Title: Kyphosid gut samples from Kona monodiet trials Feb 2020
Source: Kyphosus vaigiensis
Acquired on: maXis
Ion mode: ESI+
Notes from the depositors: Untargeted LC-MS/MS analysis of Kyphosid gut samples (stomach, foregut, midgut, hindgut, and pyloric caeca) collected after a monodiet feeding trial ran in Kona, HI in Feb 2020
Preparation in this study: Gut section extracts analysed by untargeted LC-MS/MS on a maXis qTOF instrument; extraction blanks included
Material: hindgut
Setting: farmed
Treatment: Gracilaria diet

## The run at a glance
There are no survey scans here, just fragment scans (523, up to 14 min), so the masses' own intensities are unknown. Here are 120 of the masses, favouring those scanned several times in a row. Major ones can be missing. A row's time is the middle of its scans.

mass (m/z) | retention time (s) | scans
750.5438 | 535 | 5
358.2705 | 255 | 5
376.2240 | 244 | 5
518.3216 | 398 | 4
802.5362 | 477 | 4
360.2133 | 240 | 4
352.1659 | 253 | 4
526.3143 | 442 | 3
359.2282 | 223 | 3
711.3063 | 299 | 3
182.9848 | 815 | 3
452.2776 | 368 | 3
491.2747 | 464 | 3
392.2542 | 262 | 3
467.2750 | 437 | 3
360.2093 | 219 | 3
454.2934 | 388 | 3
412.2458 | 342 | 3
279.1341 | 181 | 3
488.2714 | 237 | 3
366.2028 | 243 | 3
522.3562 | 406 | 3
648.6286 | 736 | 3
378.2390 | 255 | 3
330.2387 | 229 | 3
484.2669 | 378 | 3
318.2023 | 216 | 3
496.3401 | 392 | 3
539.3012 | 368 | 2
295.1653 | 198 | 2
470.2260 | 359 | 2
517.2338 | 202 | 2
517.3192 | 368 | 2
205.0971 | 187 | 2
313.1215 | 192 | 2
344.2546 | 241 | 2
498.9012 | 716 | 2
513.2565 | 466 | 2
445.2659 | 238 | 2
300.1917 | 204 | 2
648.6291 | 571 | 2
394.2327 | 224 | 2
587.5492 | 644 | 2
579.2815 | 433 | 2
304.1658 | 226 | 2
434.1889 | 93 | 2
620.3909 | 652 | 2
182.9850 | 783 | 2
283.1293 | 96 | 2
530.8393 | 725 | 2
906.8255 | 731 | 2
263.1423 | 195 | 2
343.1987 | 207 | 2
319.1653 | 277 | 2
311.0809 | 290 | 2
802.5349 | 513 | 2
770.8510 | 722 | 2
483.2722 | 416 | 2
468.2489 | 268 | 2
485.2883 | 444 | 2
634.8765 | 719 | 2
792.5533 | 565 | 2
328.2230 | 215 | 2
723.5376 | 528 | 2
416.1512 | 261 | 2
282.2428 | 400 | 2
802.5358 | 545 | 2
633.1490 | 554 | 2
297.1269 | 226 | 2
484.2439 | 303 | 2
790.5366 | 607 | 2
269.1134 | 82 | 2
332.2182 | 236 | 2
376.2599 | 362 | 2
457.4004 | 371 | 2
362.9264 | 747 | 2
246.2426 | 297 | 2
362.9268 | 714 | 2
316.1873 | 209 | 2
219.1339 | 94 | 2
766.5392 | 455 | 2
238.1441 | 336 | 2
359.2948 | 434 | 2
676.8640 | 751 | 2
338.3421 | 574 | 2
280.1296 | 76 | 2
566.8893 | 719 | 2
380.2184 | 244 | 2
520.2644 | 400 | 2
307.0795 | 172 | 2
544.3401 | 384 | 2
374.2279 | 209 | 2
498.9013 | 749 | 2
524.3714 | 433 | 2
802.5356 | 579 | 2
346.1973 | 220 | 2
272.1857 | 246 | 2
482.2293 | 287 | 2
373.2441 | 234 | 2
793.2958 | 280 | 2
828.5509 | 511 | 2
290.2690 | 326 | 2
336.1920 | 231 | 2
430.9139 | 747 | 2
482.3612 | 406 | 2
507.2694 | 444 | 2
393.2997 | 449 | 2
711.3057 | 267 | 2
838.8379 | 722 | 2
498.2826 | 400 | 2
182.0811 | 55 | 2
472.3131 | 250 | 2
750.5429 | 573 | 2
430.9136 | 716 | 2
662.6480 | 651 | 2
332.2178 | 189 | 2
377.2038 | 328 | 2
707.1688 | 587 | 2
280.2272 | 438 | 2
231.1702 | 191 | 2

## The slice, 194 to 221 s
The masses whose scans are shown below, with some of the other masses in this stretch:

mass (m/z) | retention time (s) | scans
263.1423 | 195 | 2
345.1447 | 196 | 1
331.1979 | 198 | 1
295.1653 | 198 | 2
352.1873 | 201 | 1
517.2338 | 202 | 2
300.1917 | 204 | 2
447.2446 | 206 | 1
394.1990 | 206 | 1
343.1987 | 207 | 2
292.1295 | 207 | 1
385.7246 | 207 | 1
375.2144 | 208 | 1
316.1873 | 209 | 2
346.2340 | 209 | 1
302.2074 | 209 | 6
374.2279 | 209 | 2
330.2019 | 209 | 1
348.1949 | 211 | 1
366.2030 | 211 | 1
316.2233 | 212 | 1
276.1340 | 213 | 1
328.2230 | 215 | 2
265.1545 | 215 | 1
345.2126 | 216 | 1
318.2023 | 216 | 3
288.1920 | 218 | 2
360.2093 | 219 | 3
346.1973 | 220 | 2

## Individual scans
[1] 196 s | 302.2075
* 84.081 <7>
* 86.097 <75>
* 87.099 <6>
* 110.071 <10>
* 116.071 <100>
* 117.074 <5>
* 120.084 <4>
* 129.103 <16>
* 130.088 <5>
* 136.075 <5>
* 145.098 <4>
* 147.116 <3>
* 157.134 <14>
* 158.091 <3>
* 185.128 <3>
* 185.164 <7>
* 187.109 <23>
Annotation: Likely formula C14H27N3O4 ([M+H]+, ion C14H28N3O4+). Likely class: Carboxylic acids and derivatives.
Candidates for C14H27N3O4 [M+H]+, with the chance of each:
  0.16 Leu-Ala-Val, CC(C)CC(N)C(=O)NC(C)C(=O)NC(C(=O)O)C(C)C
  0.14 Ile-Gly-Ile, CCC(C)C(N)C(=O)NCC(=O)NC(C(=O)O)C(C)CC
  0.09 Ile-Ala-Val, CCC(C)C(N)C(=O)NC(C)C(=O)NC(C(=O)O)C(C)C
  0.06 Ala-Ile-Val, CCC(C)C(NC(=O)C(C)N)C(=O)NC(C(=O)O)C(C)C
  0.05 Ala-Leu-Val, CC(C)CC(NC(=O)C(C)N)C(=O)NC(C(=O)O)C(C)C
  0.50 other
Peak assignments:
  187.109 = C8H15N2O3+
  185.164 = C10H21N2O+
  157.134 = C8H17N2O+
  136.075 = C8H10NO+
  129.103 = C6H13N2O+
  116.071 = C5H10NO2+
  110.071 = C5H8N3+
  86.097 = C5H12N+
  84.081 = C5H10N+

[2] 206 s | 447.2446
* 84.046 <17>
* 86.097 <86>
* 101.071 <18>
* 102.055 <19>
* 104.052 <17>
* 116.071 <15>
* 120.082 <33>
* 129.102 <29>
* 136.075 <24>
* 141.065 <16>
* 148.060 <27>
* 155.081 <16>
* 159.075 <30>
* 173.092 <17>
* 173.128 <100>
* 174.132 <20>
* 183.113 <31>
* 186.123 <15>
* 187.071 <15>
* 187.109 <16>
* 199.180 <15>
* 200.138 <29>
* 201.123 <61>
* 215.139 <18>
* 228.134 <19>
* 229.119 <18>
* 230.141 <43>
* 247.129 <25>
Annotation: Likely formula C19H34N4O8 ([M+H]+, ion C19H35N4O8+).
Peak assignments:
  247.129 = C10H19N2O5+
  230.141 = C14H18N2O+•
  228.134 = C10H18N3O3+
  215.139 = C10H19N2O3+
  201.123 = C9H17N2O3+
  199.180 = C11H23N2O+
  187.109 = C8H15N2O3+
  187.071 = C7H11N2O4+
  186.123 = C8H16N3O2+
  183.113 = C9H15N2O2+
  173.128 = C8H17N2O2+
  173.092 = C7H13N2O3+
  155.081 = C7H11N2O2+
  148.060 = C5H10NO4+
  136.075 = C8H10NO+
  129.102 = C6H13N2O+
  120.082 = C8H10N+
  116.071 = C5H10NO2+
  102.055 = C4H8NO2+
  101.071 = C4H9N2O+
  86.097 = C5H12N+

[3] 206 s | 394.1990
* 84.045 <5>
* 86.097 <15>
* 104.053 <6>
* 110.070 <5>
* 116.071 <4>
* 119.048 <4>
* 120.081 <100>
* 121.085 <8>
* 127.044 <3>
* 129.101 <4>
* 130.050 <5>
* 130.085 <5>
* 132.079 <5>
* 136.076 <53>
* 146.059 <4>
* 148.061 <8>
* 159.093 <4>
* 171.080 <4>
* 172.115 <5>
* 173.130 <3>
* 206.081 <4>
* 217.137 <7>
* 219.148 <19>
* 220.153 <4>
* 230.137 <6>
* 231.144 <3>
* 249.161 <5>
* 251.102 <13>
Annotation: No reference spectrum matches. No formula scored well. Fragments with one fitting formula: 136.076 C8H10NO+, 120.081 C8H10N+, 86.097 C5H12N+, 84.045 C4H6NO+. Commonly read as 136.076 (tyrosine immonium), 120.081 (phenylalanine immonium), 86.097 (leucine or isoleucine immonium), though other structures fit.

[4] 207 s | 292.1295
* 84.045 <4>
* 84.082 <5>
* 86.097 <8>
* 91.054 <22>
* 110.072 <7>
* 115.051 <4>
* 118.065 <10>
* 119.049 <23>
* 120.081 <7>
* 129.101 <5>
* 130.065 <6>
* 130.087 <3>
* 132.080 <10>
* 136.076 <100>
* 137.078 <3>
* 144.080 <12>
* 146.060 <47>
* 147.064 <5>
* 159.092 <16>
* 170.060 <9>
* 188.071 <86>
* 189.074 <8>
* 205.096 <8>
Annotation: Composition C14H18N3O4+; not identified further. Likely class: Carboxylic acids and derivatives.
Peak assignments:
  188.071 = C11H10NO2+
  170.060 = C11H8NO+
  159.092 = C10H11N2+
  146.060 = C9H8NO+
  144.080 = C10H10N+
  136.076 = C8H10NO+
  132.080 = C9H10N+
  130.065 = C9H8N+
  129.101 = C6H13N2O+
  120.081 = C8H10N+
  119.049 = C8H7O+
  118.065 = C8H8N+
  110.072 = C5H8N3+
  91.054 = C7H7+
  86.097 = C5H12N+
  84.082 = C5H10N+

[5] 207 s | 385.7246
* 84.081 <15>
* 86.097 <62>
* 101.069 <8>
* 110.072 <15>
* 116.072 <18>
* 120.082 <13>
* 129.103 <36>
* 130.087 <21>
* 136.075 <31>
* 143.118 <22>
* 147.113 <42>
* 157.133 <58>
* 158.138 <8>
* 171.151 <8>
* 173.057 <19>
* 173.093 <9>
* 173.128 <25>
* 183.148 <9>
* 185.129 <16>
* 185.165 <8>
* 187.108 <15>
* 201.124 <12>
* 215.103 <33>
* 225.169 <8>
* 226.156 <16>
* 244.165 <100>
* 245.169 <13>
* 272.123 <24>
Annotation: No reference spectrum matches. No formula scored well. Fragments with one fitting formula: 157.133 C8H17N2O+, 143.118 C7H15N2O+, 130.087 C6H12NO2+, 129.103 C6H13N2O+, 86.097 C5H12N+, 84.081 C5H10N+. Commonly read as 86.097 (leucine or isoleucine immonium), 84.081 (lysine or pipecolate immonium), though other structures fit.

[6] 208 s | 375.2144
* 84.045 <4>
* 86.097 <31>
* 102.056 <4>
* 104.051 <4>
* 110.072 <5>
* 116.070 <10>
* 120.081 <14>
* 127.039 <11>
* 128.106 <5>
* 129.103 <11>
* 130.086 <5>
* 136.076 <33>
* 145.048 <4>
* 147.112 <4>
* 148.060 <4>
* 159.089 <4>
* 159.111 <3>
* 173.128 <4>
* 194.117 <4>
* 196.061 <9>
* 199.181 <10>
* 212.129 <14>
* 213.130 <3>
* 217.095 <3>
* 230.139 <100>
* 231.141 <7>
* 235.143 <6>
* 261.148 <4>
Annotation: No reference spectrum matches. No formula scored well. Fragments with one fitting formula: 129.103 C6H13N2O+, 127.039 C6H7O3+, 120.081 C8H10N+, 86.097 C5H12N+. Commonly read as 86.097 (leucine or isoleucine immonium), though other structures fit.

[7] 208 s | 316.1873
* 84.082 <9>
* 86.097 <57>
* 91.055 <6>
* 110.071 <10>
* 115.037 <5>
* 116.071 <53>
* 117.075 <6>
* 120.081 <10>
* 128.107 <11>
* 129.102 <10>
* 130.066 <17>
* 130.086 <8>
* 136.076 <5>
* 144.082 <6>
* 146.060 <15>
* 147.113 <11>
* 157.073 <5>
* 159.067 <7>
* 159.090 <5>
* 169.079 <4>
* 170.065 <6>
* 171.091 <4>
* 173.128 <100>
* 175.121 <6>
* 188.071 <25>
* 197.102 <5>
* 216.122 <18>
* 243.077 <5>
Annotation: Likely formula C14H25N3O5 ([M+H]+, ion C14H26N3O5+). This scan alone may not settle the call.
Peak assignments:
  188.071 = C11H10NO2+
  173.128 = C8H17N2O2+
  171.091 = C11H11N2+
  147.113 = C6H15N2O2+
  146.060 = C9H8NO+
  136.076 = C8H10NO+
  130.086 = C6H12NO2+
  129.102 = C6H13N2O+
  128.107 = C7H14NO+
  120.081 = C8H10N+
  116.071 = C5H10NO2+
  110.071 = C5H8N3+
  86.097 = C5H12N+
  84.082 = C5H10N+

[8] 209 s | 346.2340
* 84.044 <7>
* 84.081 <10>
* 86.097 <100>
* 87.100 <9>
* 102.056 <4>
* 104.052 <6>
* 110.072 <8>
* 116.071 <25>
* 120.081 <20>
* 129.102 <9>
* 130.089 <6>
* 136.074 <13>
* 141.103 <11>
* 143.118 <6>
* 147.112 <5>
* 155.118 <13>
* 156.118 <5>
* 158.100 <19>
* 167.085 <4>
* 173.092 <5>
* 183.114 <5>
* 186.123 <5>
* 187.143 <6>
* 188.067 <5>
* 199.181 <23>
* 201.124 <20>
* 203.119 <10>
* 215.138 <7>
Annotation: Likely formula C16H31N3O5 ([M+H]+, ion C16H32N3O5+).
Peak assignments:
  201.124 = C9H17N2O3+
  199.181 = C11H23N2O+
  188.067 = C6H10N3O4+
  187.143 = C9H19N2O2+
  186.123 = C8H16N3O2+
  173.092 = C7H13N2O3+
  155.118 = C8H15N2O+
  143.118 = C7H15N2O+
  129.102 = C6H13N2O+
  120.081 = C8H10N+
  116.071 = C5H10NO2+
  110.072 = C5H8N3+
  86.097 = C5H12N+
  84.081 = C5H10N+
  84.044 = C4H6NO+

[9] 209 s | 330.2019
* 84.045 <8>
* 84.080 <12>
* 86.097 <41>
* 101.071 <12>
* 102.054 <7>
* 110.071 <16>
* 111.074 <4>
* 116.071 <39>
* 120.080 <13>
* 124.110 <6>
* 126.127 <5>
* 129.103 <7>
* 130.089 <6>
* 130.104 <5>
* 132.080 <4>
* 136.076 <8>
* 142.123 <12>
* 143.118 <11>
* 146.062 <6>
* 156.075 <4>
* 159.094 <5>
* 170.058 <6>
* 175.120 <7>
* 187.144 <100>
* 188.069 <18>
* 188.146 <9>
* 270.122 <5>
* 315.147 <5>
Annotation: Likely formula C15H27N3O5 ([M+H]+, ion C15H28N3O5+). Likely class: Carboxylic acids and derivatives.
Candidates for C15H27N3O5 [M+H]+, with the chance of each:
  0.11 Thr-Ile-Pro, CCC(C)C(NC(=O)C(N)C(C)O)C(=O)N1CCCC1C(=O)O
  0.05 Thr-Leu-Pro, CC(C)CC(NC(=O)C(N)C(C)O)C(=O)N1CCCC1C(=O)O
  0.84 other
Peak assignments:
  187.144 = C9H19N2O2+
  143.118 = C7H15N2O+
  142.123 = C8H16NO+
  136.076 = C8H10NO+
  132.080 = C9H10N+
  129.103 = C6H13N2O+
  126.127 = C8H16N+
  120.080 = C8H10N+
  116.071 = C5H10NO2+
  110.071 = C5H8N3+
  102.054 = C4H8NO2+
  101.071 = C4H9N2O+
  86.097 = C5H12N+
  84.080 = C5H10N+
  84.045 = C4H6NO+

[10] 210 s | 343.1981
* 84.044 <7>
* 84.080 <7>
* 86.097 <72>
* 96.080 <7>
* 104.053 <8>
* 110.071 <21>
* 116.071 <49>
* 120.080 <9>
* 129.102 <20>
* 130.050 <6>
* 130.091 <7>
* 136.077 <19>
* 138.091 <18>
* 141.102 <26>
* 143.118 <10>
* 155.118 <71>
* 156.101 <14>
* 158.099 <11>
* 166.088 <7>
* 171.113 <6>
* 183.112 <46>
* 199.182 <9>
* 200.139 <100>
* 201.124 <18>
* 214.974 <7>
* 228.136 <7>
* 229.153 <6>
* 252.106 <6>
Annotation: Likely formula C15H26N4O5 ([M+H]+, ion C15H27N4O5+). Likely class: Carboxylic acids and derivatives.
Candidates for C15H26N4O5 [M+H]+, with the chance of each:
  0.14 Asn-Ile-Pro, CCC(C)C(NC(=O)C(N)CC(N)=O)C(=O)N1CCCC1C(=O)O
  0.04 Asn-Leu-Pro, CC(C)CC(NC(=O)C(N)CC(N)=O)C(=O)N1CCCC1C(=O)O
  0.82 other
Peak assignments:
  201.124 = C9H17N2O3+
  200.139 = C9H18N3O2+
  183.112 = C9H15N2O2+
  171.113 = C8H15N2O2+
  155.118 = C8H15N2O+
  143.118 = C7H15N2O+
  141.102 = C7H13N2O+
  138.091 = C8H12NO+
  130.050 = C5H8NO3+
  129.102 = C6H13N2O+
  120.080 = C8H10N+
  116.071 = C5H10NO2+
  110.071 = C5H8N3+
  96.080 = C6H10N+
  86.097 = C5H12N+
  84.044 = C4H6NO+

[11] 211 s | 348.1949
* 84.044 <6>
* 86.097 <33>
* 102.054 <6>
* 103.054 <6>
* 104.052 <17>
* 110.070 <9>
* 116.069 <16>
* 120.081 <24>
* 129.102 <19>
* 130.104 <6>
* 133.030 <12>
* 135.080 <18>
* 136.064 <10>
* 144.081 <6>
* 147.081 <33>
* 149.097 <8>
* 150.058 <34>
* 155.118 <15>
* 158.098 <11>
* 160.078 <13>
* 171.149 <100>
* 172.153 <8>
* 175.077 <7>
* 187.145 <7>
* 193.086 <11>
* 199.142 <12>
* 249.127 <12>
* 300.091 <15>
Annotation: Likely formula C15H29N3O4S ([M+H]+, ion C15H30N3O4S+).
Peak assignments:
  249.127 = C10H21N2O3S+
  187.145 = C9H19N2O2+
  171.149 = C9H19N2O+
  160.078 = C7H14NOS+
  155.118 = C8H15N2O+
  150.058 = C5H12NO2S+
  147.081 = C10H11O+
  144.081 = C10H10N+
  135.080 = C9H11O+
  129.102 = C6H13N2O+
  120.081 = C8H10N+
  104.052 = C4H10NS+
  103.054 = C8H7+
  86.097 = C5H12N+
  84.044 = C4H6NO+

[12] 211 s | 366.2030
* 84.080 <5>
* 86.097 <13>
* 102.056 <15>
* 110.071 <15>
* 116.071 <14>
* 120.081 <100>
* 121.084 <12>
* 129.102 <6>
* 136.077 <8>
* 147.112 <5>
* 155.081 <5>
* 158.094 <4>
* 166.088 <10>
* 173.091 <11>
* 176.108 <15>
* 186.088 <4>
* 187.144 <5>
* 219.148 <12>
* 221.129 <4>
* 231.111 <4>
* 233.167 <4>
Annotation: Ion formula probably C18H28N3O5+.
Candidates for C18H27N3O5 [M+H]+, with the chance of each:
  0.10 Phe-Leu-Ser, CC(C)CC(NC(=O)C(N)Cc1ccccc1)C(=O)NC(CO)C(=O)O
  0.06 Leu-Ser-Phe, CC(C)CC(N)C(=O)NC(CO)C(=O)NC(Cc1ccccc1)C(=O)O
  0.05 Leu-Phe-Ser, CC(C)CC(N)C(=O)NC(Cc1ccccc1)C(=O)NC(CO)C(=O)O
  0.05 Phe-Ile-Ser, CCC(C)C(NC(=O)C(N)Cc1ccccc1)C(=O)NC(CO)C(=O)O
  0.04 Val-Thr-Phe, CC(C)C(N)C(=O)NC(C(=O)NC(Cc1ccccc1)C(=O)O)C(C)O
  0.70 other
Peak assignments:
  221.129 = C12H17N2O2+
  187.144 = C9H19N2O2+
  176.108 = C11H14NO+
  173.091 = C7H13N2O3+
  155.081 = C7H11N2O2+
  147.112 = C6H15N2O2+
  129.102 = C6H13N2O+
  120.081 = C8H10N+
  116.071 = C5H10NO2+
  110.071 = C5H8N3+
  102.056 = C4H8NO2+
  86.097 = C5H12N+
  84.080 = C5H10N+

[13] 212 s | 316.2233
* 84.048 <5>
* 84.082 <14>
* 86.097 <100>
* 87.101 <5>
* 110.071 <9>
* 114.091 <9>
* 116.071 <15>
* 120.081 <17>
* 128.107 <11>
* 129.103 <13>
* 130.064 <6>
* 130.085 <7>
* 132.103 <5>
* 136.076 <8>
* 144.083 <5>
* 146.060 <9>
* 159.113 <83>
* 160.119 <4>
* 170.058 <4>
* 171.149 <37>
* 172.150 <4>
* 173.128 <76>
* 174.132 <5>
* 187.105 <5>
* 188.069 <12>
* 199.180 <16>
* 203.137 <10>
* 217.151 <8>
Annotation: Likely formula C15H29N3O4 ([M+H]+, ion C15H30N3O4+).
Peak assignments:
  199.180 = C11H23N2O+
  173.128 = C8H17N2O2+
  171.149 = C9H19N2O+
  159.113 = C7H15N2O2+
  146.060 = C9H8NO+
  136.076 = C8H10NO+
  130.064 = C9H8N+
  128.107 = C7H14NO+
  120.081 = C8H10N+
  116.071 = C5H10NO2+
  114.091 = C6H12NO+
  110.071 = C5H8N3+
  86.097 = C5H12N+

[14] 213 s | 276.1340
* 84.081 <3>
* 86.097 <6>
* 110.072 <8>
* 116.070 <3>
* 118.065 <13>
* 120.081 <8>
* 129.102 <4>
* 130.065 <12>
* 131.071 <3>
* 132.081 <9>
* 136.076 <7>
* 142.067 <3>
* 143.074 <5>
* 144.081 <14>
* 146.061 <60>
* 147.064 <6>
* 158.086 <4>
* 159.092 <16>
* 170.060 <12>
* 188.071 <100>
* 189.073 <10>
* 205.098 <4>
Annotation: [M+H]+ of C14H17N3O3; probably Alanyl-tryptophan, CC(N)C(=O)NC(Cc1c[nH]c2ccccc12)C(=O)O or a near isomer. Likely class: Carboxylic acids and derivatives.
Peak assignments:
  205.098 = C11H13N2O2+
  188.071 = C11H10NO2+
  170.060 = C11H8NO+
  159.092 = C10H11N2+
  146.061 = C9H8NO+
  144.081 = C10H10N+
  136.076 = C8H10NO+
  132.081 = C9H10N+
  130.065 = C9H8N+
  129.102 = C6H13N2O+
  120.081 = C8H10N+
  118.065 = C8H8N+
  110.072 = C5H8N3+
  86.097 = C5H12N+

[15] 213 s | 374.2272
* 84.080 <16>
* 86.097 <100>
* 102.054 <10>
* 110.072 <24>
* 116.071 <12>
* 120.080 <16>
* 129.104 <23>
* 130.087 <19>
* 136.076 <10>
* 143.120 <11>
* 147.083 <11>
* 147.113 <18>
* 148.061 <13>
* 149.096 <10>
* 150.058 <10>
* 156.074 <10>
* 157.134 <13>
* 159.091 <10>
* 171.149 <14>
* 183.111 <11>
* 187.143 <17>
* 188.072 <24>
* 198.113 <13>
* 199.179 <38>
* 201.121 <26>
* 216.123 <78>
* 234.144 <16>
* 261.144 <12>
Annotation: Ion formula probably C17H32N3O6+. This scan alone may not settle the call.
Candidates for C17H31N3O6 [M+H]+, with the chance of each:
  0.12 Ile-Ile-Glu, CCC(C)C(N)C(=O)NC(C(=O)NC(CCC(=O)O)C(=O)O)C(C)CC
  0.09 Leu-Leu-Glu, CC(C)CC(N)C(=O)NC(CC(C)C)C(=O)NC(CCC(=O)O)C(=O)O
  0.05 Ile-Leu-Glu, CCC(C)C(N)C(=O)NC(CC(C)C)C(=O)NC(CCC(=O)O)C(=O)O
  0.04 Leu-Ile-Glu, CCC(C)C(NC(=O)C(N)CC(C)C)C(=O)NC(CCC(=O)O)C(=O)O
  0.70 other
Peak assignments:
  261.144 = C11H21N2O5+
  234.144 = C9H20N3O4+
  216.123 = C10H18NO4+
  199.179 = C11H23N2O+
  198.113 = C10H16NO3+
  171.149 = C9H19N2O+
  159.091 = C10H11N2+
  157.134 = C8H17N2O+
  149.096 = C10H13O+
  148.061 = C5H10NO4+
  147.113 = C6H15N2O2+
  136.076 = C8H10NO+
  130.087 = C6H12NO2+
  120.080 = C8H10N+
  116.071 = C5H10NO2+
  102.054 = C4H8NO2+
  86.097 = C5H12N+

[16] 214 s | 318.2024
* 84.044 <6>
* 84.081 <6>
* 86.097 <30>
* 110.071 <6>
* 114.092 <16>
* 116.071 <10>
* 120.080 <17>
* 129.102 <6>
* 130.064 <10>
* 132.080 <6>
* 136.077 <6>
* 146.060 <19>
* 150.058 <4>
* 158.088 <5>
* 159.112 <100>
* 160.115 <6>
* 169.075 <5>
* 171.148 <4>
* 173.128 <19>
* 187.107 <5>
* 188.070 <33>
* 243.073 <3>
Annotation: Likely formula C14H27N3O5 ([M+H]+, ion C14H28N3O5+).
Peak assignments:
  187.107 = C8H15N2O3+
  173.128 = C8H17N2O2+
  171.148 = C9H19N2O+
  159.112 = C7H15N2O2+
  146.060 = C9H8NO+
  132.080 = C9H10N+
  130.064 = C9H8N+
  129.102 = C6H13N2O+
  120.080 = C8H10N+
  116.071 = C5H10NO2+
  114.092 = C6H12NO+
  110.071 = C5H8N3+
  86.097 = C5H12N+
  84.081 = C5H10N+
  84.044 = C4H6NO+

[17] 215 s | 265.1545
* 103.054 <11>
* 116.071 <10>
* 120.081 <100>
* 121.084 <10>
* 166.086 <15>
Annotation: Likely formula C14H20N2O3 ([M+H]+, ion C14H21N2O3+). Likely class: Carboxylic acids and derivatives.
Peak assignments:
  166.086 = C9H12NO2+
  120.081 = C8H10N+
  116.071 = C5H10NO2+
  103.054 = C8H7+

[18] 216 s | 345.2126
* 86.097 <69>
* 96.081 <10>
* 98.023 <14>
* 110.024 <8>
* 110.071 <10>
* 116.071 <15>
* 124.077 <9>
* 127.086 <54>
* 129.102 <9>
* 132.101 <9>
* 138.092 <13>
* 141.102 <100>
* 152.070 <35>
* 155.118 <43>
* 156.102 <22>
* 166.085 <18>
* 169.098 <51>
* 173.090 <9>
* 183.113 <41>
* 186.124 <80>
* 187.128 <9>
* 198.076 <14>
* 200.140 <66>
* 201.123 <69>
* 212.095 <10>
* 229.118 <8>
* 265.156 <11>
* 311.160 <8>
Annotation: Likely formula C15H28N4O5 ([M+H]+, ion C15H29N4O5+).
Candidates for C15H28N4O5 [M+H]+, with the chance of each:
  0.19 Asn-Val-Leu, CC(C)CC(NC(=O)C(NC(=O)C(N)CC(N)=O)C(C)C)C(=O)O
  0.05 Asn-Val-Ile, CCC(C)C(NC(=O)C(NC(=O)C(N)CC(N)=O)C(C)C)C(=O)O
  0.76 other
Peak assignments:
  229.118 = C10H17N2O4+
  212.095 = C13H12N2O+•
  201.123 = C9H17N2O3+
  200.140 = C9H18N3O2+
  198.076 = C9H12NO4+
  186.124 = C8H16N3O2+
  183.113 = C9H15N2O2+
  169.098 = C8H13N2O2+
  166.085 = C7H10N4O+•
  156.102 = C8H14NO2+
  155.118 = C8H15N2O+
  152.070 = C8H10NO2+
  141.102 = C7H13N2O+
  138.092 = C8H12NO+
  129.102 = C6H13N2O+
  127.086 = C6H11N2O+
  116.071 = C5H10NO2+
  110.071 = C5H8N3+
  110.024 = C5H4NO2+
  98.023 = C4H4NO2+
  96.081 = C6H10N+
  86.097 = C5H12N+

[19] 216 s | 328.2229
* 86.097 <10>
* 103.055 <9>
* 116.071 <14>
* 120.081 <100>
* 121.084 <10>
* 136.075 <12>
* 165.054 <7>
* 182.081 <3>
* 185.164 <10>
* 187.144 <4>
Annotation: Likely formula C16H29N3O4 ([M+H]+, ion C16H30N3O4+). This scan alone may not settle the call.
Peak assignments:
  185.164 = C10H21N2O+
  165.054 = C9H9O3+
  136.075 = C8H10NO+
  120.081 = C8H10N+
  116.071 = C5H10NO2+
  103.055 = C8H7+
  86.097 = C5H12N+

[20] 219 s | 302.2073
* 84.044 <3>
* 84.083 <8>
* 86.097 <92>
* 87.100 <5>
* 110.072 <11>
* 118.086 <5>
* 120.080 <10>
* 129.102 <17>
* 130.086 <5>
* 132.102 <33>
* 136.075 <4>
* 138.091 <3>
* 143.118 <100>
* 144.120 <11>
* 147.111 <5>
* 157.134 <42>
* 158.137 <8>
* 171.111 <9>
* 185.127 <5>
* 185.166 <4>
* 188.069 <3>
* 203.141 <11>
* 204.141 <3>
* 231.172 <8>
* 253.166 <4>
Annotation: Likely formula C14H27N3O4 ([M+H]+, ion C14H28N3O4+).
Candidates for C14H27N3O4 [M+H]+, with the chance of each:
  0.09 Ala-Val-Leu, CC(C)CC(NC(=O)C(NC(=O)C(C)N)C(C)C)C(=O)O
  0.06 Ala-Val-Ile, CCC(C)C(NC(=O)C(NC(=O)C(C)N)C(C)C)C(=O)O
  0.85 other
Peak assignments:
  157.134 = C8H17N2O+
  143.118 = C7H15N2O+
  136.075 = C8H10NO+
  132.102 = C6H14NO2+
  130.086 = C6H12NO2+
  129.102 = C6H13N2O+
  120.080 = C8H10N+
  118.086 = C5H12NO2+
  110.072 = C5H8N3+
  86.097 = C5H12N+

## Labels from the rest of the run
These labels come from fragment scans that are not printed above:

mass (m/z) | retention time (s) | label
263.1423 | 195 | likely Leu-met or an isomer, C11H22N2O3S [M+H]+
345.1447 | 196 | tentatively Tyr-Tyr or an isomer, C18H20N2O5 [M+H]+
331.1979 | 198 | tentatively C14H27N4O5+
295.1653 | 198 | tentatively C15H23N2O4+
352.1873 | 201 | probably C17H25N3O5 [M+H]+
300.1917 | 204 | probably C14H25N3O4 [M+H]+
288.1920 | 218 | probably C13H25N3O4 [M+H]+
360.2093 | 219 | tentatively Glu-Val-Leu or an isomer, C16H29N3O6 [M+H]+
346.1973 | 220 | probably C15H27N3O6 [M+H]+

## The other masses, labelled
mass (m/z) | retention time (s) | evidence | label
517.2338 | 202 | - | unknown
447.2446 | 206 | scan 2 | probably C19H34N4O8 [M+H]+
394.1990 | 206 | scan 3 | unknown
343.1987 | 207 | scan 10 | probably C15H26N4O5 [M+H]+
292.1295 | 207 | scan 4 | C14H18N3O4+
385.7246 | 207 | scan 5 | unknown
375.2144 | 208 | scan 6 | unknown
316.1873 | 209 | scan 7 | probably C14H25N3O5 [M+H]+
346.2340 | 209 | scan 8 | probably C16H31N3O5 [M+H]+
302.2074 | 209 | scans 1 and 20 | probably C14H27N3O4 [M+H]+
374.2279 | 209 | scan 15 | tentatively C17H32N3O6+
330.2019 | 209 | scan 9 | probably C15H27N3O5 [M+H]+
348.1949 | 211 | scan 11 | probably C15H29N3O4S [M+H]+
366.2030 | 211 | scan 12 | tentatively C18H28N3O5+
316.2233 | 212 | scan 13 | probably C15H29N3O4 [M+H]+
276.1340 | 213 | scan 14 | likely Alanyl-tryptophan or an isomer, C14H17N3O3 [M+H]+
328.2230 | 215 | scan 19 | probably C16H29N3O4 [M+H]+
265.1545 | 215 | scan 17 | probably C14H20N2O3 [M+H]+
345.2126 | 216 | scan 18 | probably C15H28N4O5 [M+H]+
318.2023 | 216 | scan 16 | probably C14H27N3O5 [M+H]+